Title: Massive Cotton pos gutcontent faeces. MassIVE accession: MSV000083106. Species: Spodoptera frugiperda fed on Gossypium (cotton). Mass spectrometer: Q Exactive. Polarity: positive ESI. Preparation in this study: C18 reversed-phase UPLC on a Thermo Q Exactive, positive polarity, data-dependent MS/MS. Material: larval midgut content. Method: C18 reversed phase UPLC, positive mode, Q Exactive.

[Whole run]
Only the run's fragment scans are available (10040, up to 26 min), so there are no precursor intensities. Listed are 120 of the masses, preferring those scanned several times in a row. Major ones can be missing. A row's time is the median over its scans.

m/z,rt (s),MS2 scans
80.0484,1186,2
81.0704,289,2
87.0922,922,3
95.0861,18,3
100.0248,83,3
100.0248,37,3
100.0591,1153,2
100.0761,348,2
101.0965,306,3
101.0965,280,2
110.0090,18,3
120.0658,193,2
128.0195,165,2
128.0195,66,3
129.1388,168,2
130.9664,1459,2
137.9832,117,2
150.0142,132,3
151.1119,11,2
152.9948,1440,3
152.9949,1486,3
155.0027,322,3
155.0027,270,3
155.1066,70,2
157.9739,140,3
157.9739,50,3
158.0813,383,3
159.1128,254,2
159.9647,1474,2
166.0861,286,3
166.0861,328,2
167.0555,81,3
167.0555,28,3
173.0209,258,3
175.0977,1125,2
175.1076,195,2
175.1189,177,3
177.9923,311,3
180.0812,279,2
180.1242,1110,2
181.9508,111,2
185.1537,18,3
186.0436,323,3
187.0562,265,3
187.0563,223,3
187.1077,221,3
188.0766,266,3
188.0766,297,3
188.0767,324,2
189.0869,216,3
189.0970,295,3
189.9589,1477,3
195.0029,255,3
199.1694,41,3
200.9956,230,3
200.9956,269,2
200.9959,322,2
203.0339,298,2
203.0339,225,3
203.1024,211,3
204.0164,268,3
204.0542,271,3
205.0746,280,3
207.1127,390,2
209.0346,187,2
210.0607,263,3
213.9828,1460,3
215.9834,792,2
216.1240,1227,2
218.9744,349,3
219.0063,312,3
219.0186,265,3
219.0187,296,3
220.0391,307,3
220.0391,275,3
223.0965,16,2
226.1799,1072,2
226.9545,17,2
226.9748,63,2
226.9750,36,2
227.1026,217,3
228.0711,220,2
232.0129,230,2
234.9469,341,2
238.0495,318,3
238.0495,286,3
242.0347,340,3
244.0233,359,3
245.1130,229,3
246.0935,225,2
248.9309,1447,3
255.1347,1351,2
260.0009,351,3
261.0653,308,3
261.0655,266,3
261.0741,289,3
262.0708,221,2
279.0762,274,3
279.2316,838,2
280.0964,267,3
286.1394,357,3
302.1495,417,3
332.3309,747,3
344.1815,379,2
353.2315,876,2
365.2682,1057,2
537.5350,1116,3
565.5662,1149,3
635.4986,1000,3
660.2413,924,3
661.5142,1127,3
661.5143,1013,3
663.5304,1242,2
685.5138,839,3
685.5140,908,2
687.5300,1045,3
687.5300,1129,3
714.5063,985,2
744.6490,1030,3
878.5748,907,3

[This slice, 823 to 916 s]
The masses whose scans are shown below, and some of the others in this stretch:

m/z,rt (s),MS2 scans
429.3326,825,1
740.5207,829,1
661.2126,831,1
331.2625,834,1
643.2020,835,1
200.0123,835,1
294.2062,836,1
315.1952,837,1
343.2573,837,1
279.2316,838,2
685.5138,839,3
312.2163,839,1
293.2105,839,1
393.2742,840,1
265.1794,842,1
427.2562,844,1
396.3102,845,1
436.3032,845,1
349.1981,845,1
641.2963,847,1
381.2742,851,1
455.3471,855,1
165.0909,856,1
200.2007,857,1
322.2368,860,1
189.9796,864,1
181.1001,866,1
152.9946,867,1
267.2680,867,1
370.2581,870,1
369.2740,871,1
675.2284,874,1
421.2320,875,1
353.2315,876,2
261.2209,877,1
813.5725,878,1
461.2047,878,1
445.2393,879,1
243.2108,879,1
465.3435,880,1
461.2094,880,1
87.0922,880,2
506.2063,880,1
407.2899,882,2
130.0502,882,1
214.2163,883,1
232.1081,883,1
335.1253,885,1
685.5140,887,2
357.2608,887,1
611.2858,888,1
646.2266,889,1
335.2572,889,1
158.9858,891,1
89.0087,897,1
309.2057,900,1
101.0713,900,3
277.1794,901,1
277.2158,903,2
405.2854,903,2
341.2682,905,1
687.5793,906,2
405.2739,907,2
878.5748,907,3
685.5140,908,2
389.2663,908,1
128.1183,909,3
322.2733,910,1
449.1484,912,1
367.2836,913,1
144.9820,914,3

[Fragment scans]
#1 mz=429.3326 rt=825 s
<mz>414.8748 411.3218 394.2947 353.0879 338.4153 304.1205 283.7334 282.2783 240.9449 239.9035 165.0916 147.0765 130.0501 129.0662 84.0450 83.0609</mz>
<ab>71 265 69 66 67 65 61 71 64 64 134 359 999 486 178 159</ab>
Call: Likely formula C23H44N2O5 ([M+H]+, ion C23H45N2O5+). Class: Carboxylic acids and derivatives.
Annotated peaks:
m/z 83.0609 C4H7N2+
m/z 84.0450 C4H6NO+
m/z 129.0662 C5H9N2O2+
m/z 130.0501 C5H8NO3+
m/z 147.0765 C5H11N2O3+
m/z 165.0916 C10H13O2+
m/z 394.2947 C23H40NO4+ loss of H2O + NH3
m/z 411.3218 C23H43N2O4+ loss of H2O

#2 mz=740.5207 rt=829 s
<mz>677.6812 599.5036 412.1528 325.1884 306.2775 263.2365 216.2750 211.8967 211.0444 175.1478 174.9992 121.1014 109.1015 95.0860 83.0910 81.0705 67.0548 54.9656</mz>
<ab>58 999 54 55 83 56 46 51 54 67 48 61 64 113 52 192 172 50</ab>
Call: Level 3: PE 36:4 | C41H74NO8P | [M+H]+. Only the total of carbons and double bonds is known.
Annotated peaks:
m/z 67.0548 C5H7+
m/z 81.0705 C6H9+
m/z 95.0860 C7H11+
m/z 109.1015 C8H13+
m/z 121.1014 C9H13+
m/z 175.1478 C13H19+
m/z 599.5036 C39H67O4+ loss of C2H8NO4P

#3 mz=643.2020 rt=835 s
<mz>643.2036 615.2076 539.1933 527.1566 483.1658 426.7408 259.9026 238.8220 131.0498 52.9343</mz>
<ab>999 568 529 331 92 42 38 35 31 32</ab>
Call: Losses from the precursor: CO to 615.2076. Ranked ion formulas (unconfirmed): C32H35O14+ 0.86. The first would be C32H34O14 as [M+H]+. Under C32H35O14+: fragment formulas: 615.2076 C31H35O13+, 539.1933 C29H31O10+, 527.1566 C27H27O11+, 483.1658 C26H27O9+, 131.0498 C9H7O+.

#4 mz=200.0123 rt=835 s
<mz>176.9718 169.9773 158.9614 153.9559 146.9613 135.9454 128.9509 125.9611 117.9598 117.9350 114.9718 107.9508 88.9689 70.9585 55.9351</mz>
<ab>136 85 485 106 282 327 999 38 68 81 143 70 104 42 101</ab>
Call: Reads as inorganic or metal-containing ion.

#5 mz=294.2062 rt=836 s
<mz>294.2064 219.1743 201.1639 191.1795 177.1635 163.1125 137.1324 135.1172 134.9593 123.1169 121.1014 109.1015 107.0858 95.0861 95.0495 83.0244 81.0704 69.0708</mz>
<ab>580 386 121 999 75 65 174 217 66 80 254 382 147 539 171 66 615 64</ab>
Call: The ion is C17H28NO3+.
Annotated peaks:
m/z 69.0708 C5H9+
m/z 81.0704 C6H9+
m/z 95.0495 C6H7O+ loss of C11H21NO2
m/z 95.0861 C7H11+ loss of C10H17NO3
m/z 107.0858 C8H11+ loss of C9H17NO3
m/z 109.1015 C8H13+ loss of C9H15NO3
m/z 121.1014 C9H13+ loss of C8H15NO3
m/z 123.1169 C9H15+ loss of C8H13NO3
m/z 135.1172 C10H15+ loss of C7H13NO3
m/z 137.1324 C10H17+ loss of C7H11NO3
m/z 163.1125 C11H15O+ loss of C6H13NO2
m/z 177.1635 C13H21+ loss of C4H7NO3
m/z 191.1795 C14H23+ loss of C3H5NO3
m/z 201.1639 C15H21+ loss of C2H7NO3
m/z 219.1743 C15H23O+ loss of C2H5NO2
m/z 294.2064 C17H28NO3+ (precursor)

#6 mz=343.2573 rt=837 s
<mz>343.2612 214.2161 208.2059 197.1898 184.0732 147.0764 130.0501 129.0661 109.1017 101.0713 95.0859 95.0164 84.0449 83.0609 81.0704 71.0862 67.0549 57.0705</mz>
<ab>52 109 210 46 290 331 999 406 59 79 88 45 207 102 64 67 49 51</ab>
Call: Likely formula C18H34N2O4 ([M+H]+, ion C18H35N2O4+). Class: Carboxylic acids and derivatives.
Annotated peaks:
m/z 57.0705 C4H9+
m/z 67.0549 C5H7+
m/z 71.0862 C5H11+
m/z 81.0704 C6H9+
m/z 83.0609 C4H7N2+
m/z 84.0449 C4H6NO+
m/z 95.0859 C7H11+
m/z 101.0713 C4H9N2O+
m/z 109.1017 C8H13+
m/z 129.0661 C5H9N2O2+
m/z 130.0501 C5H8NO3+
m/z 147.0764 C5H11N2O3+ loss of C13H24O
m/z 197.1898 C13H25O+ loss of C5H10N2O3
m/z 208.2059 C14H26N+ loss of C4H9NO4
m/z 343.2612 C18H35N2O4+ (precursor)

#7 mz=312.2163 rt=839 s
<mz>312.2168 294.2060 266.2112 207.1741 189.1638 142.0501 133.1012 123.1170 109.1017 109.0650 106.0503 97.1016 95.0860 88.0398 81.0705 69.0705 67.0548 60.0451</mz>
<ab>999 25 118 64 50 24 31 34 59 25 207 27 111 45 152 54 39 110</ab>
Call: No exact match. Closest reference: FA 20:2 amide of serine ([M+H]+ 396.3108), shifted by -84.0939 (-C6H12). Likely C17H29NO4, observed as [M+H]+. The scaffold is a hypothesis.
Annotated peaks:
m/z 60.0451 C2H6NO+
m/z 67.0548 C5H7+
m/z 69.0705 C5H9+
m/z 81.0705 C6H9+
m/z 88.0398 C3H6NO2+
m/z 95.0860 C7H11+
m/z 97.1016 C7H13+
m/z 106.0503 C3H8NO3+
m/z 109.1017 C8H13+
m/z 123.1170 C9H15+ loss of C8H15NO4
m/z 133.1012 C10H13+ loss of C7H17NO4
m/z 189.1638 C14H21+ loss of C3H9NO4
m/z 207.1741 C14H23O+ loss of C3H7NO3
m/z 294.2060 C17H28NO3+ loss of H2O
m/z 312.2168 C17H30NO4+ (precursor)

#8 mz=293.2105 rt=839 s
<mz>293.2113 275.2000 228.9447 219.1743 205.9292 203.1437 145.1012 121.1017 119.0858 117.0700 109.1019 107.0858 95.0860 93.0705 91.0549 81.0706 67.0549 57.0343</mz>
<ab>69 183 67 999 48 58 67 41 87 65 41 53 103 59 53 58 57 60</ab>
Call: The ion is C18H29O3+.
Annotated peaks:
m/z 57.0343 C3H5O+
m/z 67.0549 C5H7+
m/z 81.0706 C6H9+
m/z 91.0549 C7H7+
m/z 93.0705 C7H9+
m/z 95.0860 C7H11+ loss of C11H18O3
m/z 107.0858 C8H11+ loss of C10H18O3
m/z 109.1019 C8H13+ loss of C10H16O3
m/z 117.0700 C9H9+ loss of C9H20O3
m/z 119.0858 C9H11+ loss of C9H18O3
m/z 121.1017 C9H13+ loss of C9H16O3
m/z 145.1012 C11H13+ loss of C7H16O3
m/z 203.1437 C14H19O+ loss of C4H10O2
m/z 219.1743 C15H23O+ loss of C3H6O2
m/z 293.2113 C18H29O3+ (precursor)

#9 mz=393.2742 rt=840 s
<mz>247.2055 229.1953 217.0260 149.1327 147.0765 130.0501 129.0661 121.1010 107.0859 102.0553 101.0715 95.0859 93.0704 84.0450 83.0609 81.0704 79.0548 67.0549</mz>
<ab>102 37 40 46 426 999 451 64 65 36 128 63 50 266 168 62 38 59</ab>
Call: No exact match. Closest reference: FA 20:3 amide of glutamine ([M+H]+ 435.3217), shifted by -42.0470 (-C3H6). Formula C22H36N2O4, [M+H]+. Suggests C3H6 fewer (shorter chain). The link is tentative.
Annotated peaks:
m/z 67.0549 C5H7+
m/z 79.0548 C6H7+
m/z 81.0704 C6H9+
m/z 83.0609 C4H7N2+
m/z 84.0450 C4H6NO+
m/z 93.0704 C7H9+
m/z 95.0859 C7H11+
m/z 101.0715 C4H9N2O+
m/z 102.0553 C4H8NO2+
m/z 107.0859 C8H11+
m/z 121.1010 C9H13+
m/z 129.0661 C5H9N2O2+
m/z 130.0501 C5H8NO3+
m/z 147.0765 C5H11N2O3+
m/z 149.1327 C11H17+
m/z 229.1953 C17H25+ loss of C5H12N2O4
m/z 247.2055 C17H27O+ loss of C5H10N2O3

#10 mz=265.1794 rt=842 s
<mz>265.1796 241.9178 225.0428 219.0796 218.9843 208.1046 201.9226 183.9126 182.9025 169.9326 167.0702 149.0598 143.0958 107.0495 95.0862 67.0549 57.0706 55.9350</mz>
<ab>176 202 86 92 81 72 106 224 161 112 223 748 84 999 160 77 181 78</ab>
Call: Likely formula C16H24O3 ([M+H]+, ion C16H25O3+).
Annotated peaks:
m/z 57.0706 C4H9+
m/z 67.0549 C5H7+ loss of C11H18O3
m/z 95.0862 C7H11+ loss of C9H14O3
m/z 107.0495 C7H7O+ loss of C9H18O2
m/z 149.0598 C9H9O2+ loss of C7H16O
m/z 167.0702 C9H11O3+ loss of C7H14
m/z 265.1796 C16H25O3+ (precursor)
Possible structures for C16H24O3 [M+H]+ (probability):
CCCCCCCOC(=O)CCc1ccc(O)cc1 (in silico) (15%)
none of these (85%)

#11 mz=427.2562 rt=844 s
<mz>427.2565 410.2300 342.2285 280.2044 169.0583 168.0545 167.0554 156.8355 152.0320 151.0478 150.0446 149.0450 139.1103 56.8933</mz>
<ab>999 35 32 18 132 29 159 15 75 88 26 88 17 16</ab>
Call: Reads as siloxane background ion.

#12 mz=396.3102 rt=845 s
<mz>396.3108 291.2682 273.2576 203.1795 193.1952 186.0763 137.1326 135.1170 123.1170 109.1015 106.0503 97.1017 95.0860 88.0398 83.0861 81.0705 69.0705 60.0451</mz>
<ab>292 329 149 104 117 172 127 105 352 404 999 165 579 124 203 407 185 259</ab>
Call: The ion is C23H42NO4+. Class: Carboxylic acids and derivatives.
Annotated peaks:
m/z 60.0451 C2H6NO+
m/z 69.0705 C5H9+
m/z 81.0705 C6H9+
m/z 83.0861 C6H11+
m/z 88.0398 C3H6NO2+
m/z 95.0860 C7H11+
m/z 97.1017 C7H13+
m/z 106.0503 C3H8NO3+
m/z 109.1015 C8H13+
m/z 123.1170 C9H15+
m/z 135.1170 C10H15+
m/z 137.1326 C10H17+
m/z 186.0763 C8H12NO4+
m/z 193.1952 C14H25+
m/z 203.1795 C15H23+ loss of C8H19NO4
m/z 273.2576 C20H33+ loss of C3H9NO4
m/z 291.2682 C20H35O+ loss of C3H7NO3
m/z 396.3108 C23H42NO4+ (precursor)

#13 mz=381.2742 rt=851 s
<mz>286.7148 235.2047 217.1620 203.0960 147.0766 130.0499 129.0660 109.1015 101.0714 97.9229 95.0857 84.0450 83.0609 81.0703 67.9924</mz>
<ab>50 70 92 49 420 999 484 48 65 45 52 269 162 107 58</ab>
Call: The ion is C21H37N2O4+.
Annotated peaks:
m/z 81.0703 C6H9+
m/z 83.0609 C4H7N2+
m/z 84.0450 C4H6NO+
m/z 95.0857 C7H11+
m/z 101.0714 C4H9N2O+
m/z 109.1015 C8H13+
m/z 129.0660 C5H9N2O2+
m/z 130.0499 C5H8NO3+
m/z 147.0766 C5H11N2O3+

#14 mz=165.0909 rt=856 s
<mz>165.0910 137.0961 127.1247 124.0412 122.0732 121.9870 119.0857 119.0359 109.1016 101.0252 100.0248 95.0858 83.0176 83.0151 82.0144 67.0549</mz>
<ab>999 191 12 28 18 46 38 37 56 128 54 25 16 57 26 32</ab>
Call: The ion is C10H13O2+.

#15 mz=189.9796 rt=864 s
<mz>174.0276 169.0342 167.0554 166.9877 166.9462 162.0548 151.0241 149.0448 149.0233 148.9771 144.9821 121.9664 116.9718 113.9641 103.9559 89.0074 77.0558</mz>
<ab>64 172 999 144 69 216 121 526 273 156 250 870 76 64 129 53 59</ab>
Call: Reads as inorganic or metal-containing ion.

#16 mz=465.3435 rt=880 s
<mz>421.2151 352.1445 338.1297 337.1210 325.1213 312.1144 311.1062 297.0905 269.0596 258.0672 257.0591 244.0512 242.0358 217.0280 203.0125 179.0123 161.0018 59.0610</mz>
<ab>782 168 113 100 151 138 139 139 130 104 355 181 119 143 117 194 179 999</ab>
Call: Fragments with one fitting formula: 59.0610 C2H7N2+.

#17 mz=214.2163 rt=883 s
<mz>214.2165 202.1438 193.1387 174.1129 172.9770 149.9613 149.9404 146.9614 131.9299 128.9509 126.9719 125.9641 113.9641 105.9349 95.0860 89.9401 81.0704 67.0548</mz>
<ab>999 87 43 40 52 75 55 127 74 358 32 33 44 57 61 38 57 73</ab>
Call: Ion formula probably C13H28NO+. This spectrum alone may not be enough to confirm it.

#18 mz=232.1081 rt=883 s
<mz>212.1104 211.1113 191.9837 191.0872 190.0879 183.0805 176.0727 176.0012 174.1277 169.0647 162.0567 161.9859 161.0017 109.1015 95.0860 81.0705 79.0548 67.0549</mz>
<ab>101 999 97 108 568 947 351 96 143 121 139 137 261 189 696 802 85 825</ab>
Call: Likely formula C12H13N3O2 ([M+H]+, ion C12H14N3O2+).
Annotated peaks:
m/z 67.0549 C5H7+ loss of C7H7N3O2
m/z 79.0548 C6H7+ loss of C6H7N3O2
m/z 81.0705 C6H9+ loss of C6H5N3O2
m/z 95.0860 C7H11+ loss of C5H3N3O2
m/z 183.0805 C11H9N3+•

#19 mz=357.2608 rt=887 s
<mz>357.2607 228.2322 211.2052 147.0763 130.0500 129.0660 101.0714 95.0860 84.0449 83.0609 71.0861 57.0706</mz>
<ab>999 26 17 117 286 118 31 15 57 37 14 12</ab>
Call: The ion is C18H38NaO5+. This ion alone may not settle the call.

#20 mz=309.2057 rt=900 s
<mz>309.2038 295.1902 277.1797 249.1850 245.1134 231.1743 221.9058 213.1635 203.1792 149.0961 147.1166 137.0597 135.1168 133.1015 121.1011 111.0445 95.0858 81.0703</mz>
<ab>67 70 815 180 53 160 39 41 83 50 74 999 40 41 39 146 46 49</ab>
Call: Likely formula C18H28O4 ([M+H]+, ion C18H29O4+).
Annotated peaks:
m/z 81.0703 C6H9+
m/z 95.0858 C7H11+
m/z 111.0445 C6H7O2+ loss of C12H22O2
m/z 133.1015 C10H13+ loss of C8H16O4
m/z 135.1168 C10H15+ loss of C8H14O4
m/z 137.0597 C8H9O2+ loss of C10H20O2
m/z 147.1166 C11H15+ loss of C7H14O4
m/z 149.0961 C10H13O+ loss of C8H16O3
m/z 203.1792 C15H23+ loss of C3H6O4
m/z 213.1635 C16H21+
m/z 231.1743 C16H23O+ loss of C2H6O3
m/z 249.1850 C16H25O2+ loss of C2H4O2
m/z 277.1797 C17H25O3+ loss of CH4O
m/z 295.1902 C17H27O4+ loss of CH2
m/z 309.2038 C18H29O4+ (precursor)

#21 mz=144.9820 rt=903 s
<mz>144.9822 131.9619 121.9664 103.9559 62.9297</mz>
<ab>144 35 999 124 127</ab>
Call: Reads as inorganic or metal-containing ion.

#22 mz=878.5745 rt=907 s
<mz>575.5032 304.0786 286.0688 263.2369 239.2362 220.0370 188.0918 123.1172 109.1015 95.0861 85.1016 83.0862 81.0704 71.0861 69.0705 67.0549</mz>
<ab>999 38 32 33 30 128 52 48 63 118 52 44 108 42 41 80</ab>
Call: Fragments with one fitting formula: 109.1015 C8H13+, 95.0861 C7H11+, 85.1016 C6H13+, 81.0704 C6H9+, 67.0549 C5H7+.

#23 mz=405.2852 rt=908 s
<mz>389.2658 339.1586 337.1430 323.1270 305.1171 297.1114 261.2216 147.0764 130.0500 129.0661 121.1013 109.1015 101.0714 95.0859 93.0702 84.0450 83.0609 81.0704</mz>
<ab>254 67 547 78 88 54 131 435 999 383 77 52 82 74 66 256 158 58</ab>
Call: Fragments with one fitting formula: 147.0764 C5H11N2O3+, 130.0500 C5H8NO3+, 129.0661 C5H9N2O2+, 121.1013 C9H13+, 109.1015 C8H13+, 101.0714 C4H9N2O+, 95.0859 C7H11+, 93.0702 C7H9+, 84.0450 C4H6NO+, 83.0609 C4H7N2+, 81.0704 C6H9+. Possible markers: 84.0450 (glutamate or glutamine fragment).

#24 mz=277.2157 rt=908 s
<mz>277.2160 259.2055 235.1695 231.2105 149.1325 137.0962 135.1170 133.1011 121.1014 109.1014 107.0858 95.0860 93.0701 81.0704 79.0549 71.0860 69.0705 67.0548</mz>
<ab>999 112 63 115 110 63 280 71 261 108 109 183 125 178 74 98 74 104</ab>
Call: The ion is C18H29O2+. Class: Fatty Acyls.
Annotated peaks:
m/z 67.0548 C5H7+
m/z 69.0705 C5H9+
m/z 71.0860 C5H11+
m/z 79.0549 C6H7+ loss of C12H22O2
m/z 81.0704 C6H9+ loss of C12H20O2
m/z 93.0701 C7H9+ loss of C11H20O2
m/z 95.0860 C7H11+ loss of C11H18O2
m/z 107.0858 C8H11+ loss of C10H18O2
m/z 109.1014 C8H13+ loss of C10H16O2
m/z 121.1014 C9H13+ loss of C9H16O2
m/z 133.1011 C10H13+ loss of C8H16O2
m/z 135.1170 C10H15+ loss of C8H14O2
m/z 137.0962 C9H13O+ loss of C9H16O
m/z 149.1325 C11H17+ loss of C7H12O2
m/z 231.2105 C17H27+ loss of CH2O2
m/z 235.1695 C15H23O2+ loss of C3H6
m/z 259.2055 C18H27O+ loss of H2O
m/z 277.2160 C18H29O2+ (precursor)

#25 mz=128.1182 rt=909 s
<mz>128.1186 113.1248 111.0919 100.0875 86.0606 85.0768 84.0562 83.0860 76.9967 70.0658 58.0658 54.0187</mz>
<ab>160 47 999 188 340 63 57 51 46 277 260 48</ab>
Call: The ion is C6H14N3+.
Annotated peaks:
m/z 58.0658 C3H8N+ loss of C3H6N2
m/z 70.0658 C4H8N+ loss of C2H6N2
m/z 84.0562 C3H6N3+ loss of C3H8
m/z 85.0768 C4H9N2+ loss of C2H5N
m/z 100.0875 C4H10N3+ loss of C2H4
m/z 111.0919 C6H11N2+ loss of NH3
m/z 128.1186 C6H14N3+ (precursor)
Possible structures for C6H13N3 [M+H]+ (probability):
3-(3-aminopropylamino)propanenitrile, N#CCCNCCCN (10%)
(2-methyl-1,4,5,6-tetrahydropyrimidin-6-yl)methanamine, CC1=NCCC(CN)N1 (6%)
none of these (84%)

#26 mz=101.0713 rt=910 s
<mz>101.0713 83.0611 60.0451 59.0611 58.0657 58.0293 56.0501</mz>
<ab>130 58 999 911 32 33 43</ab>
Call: The ion is C4H9N2O+.
Annotated peaks:
m/z 56.0501 C3H6N+ loss of CH3NO
m/z 59.0611 C2H7N2+ loss of C2H2O
m/z 60.0451 C2H6NO+ loss of C2H3N
m/z 83.0611 C4H7N2+ loss of H2O
m/z 101.0713 C4H9N2O+ (precursor)

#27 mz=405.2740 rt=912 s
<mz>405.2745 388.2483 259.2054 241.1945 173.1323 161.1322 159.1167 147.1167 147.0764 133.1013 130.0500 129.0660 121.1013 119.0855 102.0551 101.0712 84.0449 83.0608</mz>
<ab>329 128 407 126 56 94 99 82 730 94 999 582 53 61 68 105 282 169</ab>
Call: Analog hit: FA 20:3 amide of glutamine | [M+H]+ | delta -30.0470 | -C2H6. Formula C23H36N2O4, [M+H]+. The formula is firmer than the structure.
Annotated peaks:
m/z 83.0608 C4H7N2+
m/z 84.0449 C4H6NO+
m/z 101.0712 C4H9N2O+
m/z 102.0551 C4H8NO2+
m/z 119.0855 C9H11+
m/z 121.1013 C9H13+
m/z 129.0660 C5H9N2O2+
m/z 130.0500 C5H8NO3+
m/z 133.1013 C10H13+
m/z 147.0764 C5H11N2O3+
m/z 147.1167 C11H15+
m/z 159.1167 C12H15+
m/z 161.1322 C12H17+
m/z 173.1323 C13H17+
m/z 259.2054 C18H27O+ loss of C5H10N2O3
m/z 405.2745 C23H37N2O4+ (precursor)

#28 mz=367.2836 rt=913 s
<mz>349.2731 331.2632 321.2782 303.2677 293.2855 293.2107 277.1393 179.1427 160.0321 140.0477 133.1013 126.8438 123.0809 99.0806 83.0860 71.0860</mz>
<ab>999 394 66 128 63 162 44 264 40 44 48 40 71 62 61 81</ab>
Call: Likely formula C22H38O4 ([M+H]+, ion C22H39O4+).

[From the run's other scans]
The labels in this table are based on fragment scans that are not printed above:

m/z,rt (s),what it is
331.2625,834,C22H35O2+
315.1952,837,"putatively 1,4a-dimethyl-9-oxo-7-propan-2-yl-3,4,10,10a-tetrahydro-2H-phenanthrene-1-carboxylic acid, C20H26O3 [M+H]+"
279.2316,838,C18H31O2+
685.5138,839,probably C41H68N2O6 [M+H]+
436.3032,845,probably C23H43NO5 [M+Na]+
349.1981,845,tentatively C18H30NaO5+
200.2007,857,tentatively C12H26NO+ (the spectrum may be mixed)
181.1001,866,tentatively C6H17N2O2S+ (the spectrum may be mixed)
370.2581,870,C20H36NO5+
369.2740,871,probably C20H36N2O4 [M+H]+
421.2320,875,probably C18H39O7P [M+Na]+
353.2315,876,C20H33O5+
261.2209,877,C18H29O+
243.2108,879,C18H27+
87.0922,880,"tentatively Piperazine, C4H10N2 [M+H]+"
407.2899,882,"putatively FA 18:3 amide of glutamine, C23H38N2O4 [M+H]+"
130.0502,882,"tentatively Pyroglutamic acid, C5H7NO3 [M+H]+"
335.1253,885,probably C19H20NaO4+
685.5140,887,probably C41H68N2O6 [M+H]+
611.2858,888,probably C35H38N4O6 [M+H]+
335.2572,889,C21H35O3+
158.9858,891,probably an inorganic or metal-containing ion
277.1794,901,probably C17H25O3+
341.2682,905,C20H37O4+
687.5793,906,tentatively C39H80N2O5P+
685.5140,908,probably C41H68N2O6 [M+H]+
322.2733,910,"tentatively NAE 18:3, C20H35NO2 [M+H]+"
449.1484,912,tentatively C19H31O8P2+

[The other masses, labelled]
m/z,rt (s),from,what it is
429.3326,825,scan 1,probably C23H44N2O5 [M+H]+
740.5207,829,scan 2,"PE 36:4, C41H74NO8P [M+H]+"
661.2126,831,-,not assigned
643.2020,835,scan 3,not assigned
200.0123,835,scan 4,probably an inorganic or metal-containing ion
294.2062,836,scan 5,C17H28NO3+
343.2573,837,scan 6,probably C18H34N2O4 [M+H]+
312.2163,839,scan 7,probably C17H29NO4 [M+H]+
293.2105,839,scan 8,C18H29O3+
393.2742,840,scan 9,probably C22H36N2O4 [M+H]+
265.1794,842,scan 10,probably C16H24O3 [M+H]+
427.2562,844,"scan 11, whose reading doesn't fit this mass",not assigned
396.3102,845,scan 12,C23H42NO4+
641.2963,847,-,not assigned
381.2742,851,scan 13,C21H37N2O4+
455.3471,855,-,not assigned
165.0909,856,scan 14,probably C10H13O2+
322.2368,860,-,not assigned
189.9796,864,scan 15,probably an inorganic or metal-containing ion
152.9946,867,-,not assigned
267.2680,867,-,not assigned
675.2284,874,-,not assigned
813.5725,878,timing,probably [2M+H]+ of the molecule that gives 407.2899 (putatively FA 18:3 amide of glutamine)
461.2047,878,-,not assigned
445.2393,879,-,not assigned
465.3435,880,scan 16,not assigned
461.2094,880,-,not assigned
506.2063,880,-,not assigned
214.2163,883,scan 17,tentatively C13H28NO+
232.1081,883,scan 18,probably C12H13N3O2 [M+H]+
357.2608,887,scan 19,probably C18H38NaO5+
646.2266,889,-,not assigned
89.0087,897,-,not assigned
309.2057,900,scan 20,probably C18H28O4 [M+H]+
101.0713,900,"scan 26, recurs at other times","C4H9N2O+ (perhaps background, or a peak's tail)"
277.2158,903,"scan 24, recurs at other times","C18H29O2+ (perhaps background, or a peak's tail)"
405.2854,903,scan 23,not assigned
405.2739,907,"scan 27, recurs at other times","probably C23H36N2O4 [M+H]+ (perhaps background, or a peak's tail)"
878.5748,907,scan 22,not assigned
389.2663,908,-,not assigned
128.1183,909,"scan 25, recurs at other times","C6H14N3+ (perhaps background, or a peak's tail)"
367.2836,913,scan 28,probably C22H38O4 [M+H]+
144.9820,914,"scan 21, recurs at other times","probably an inorganic or metal-containing ion (perhaps background, or a peak's tail)"

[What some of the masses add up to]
- At 882 s, 2 masses probably come from one molecule, putatively FA 18:3 amide of glutamine (C23H38N2O4): 407.2899 [M+H]+ and 813.5725 [2M+H]+.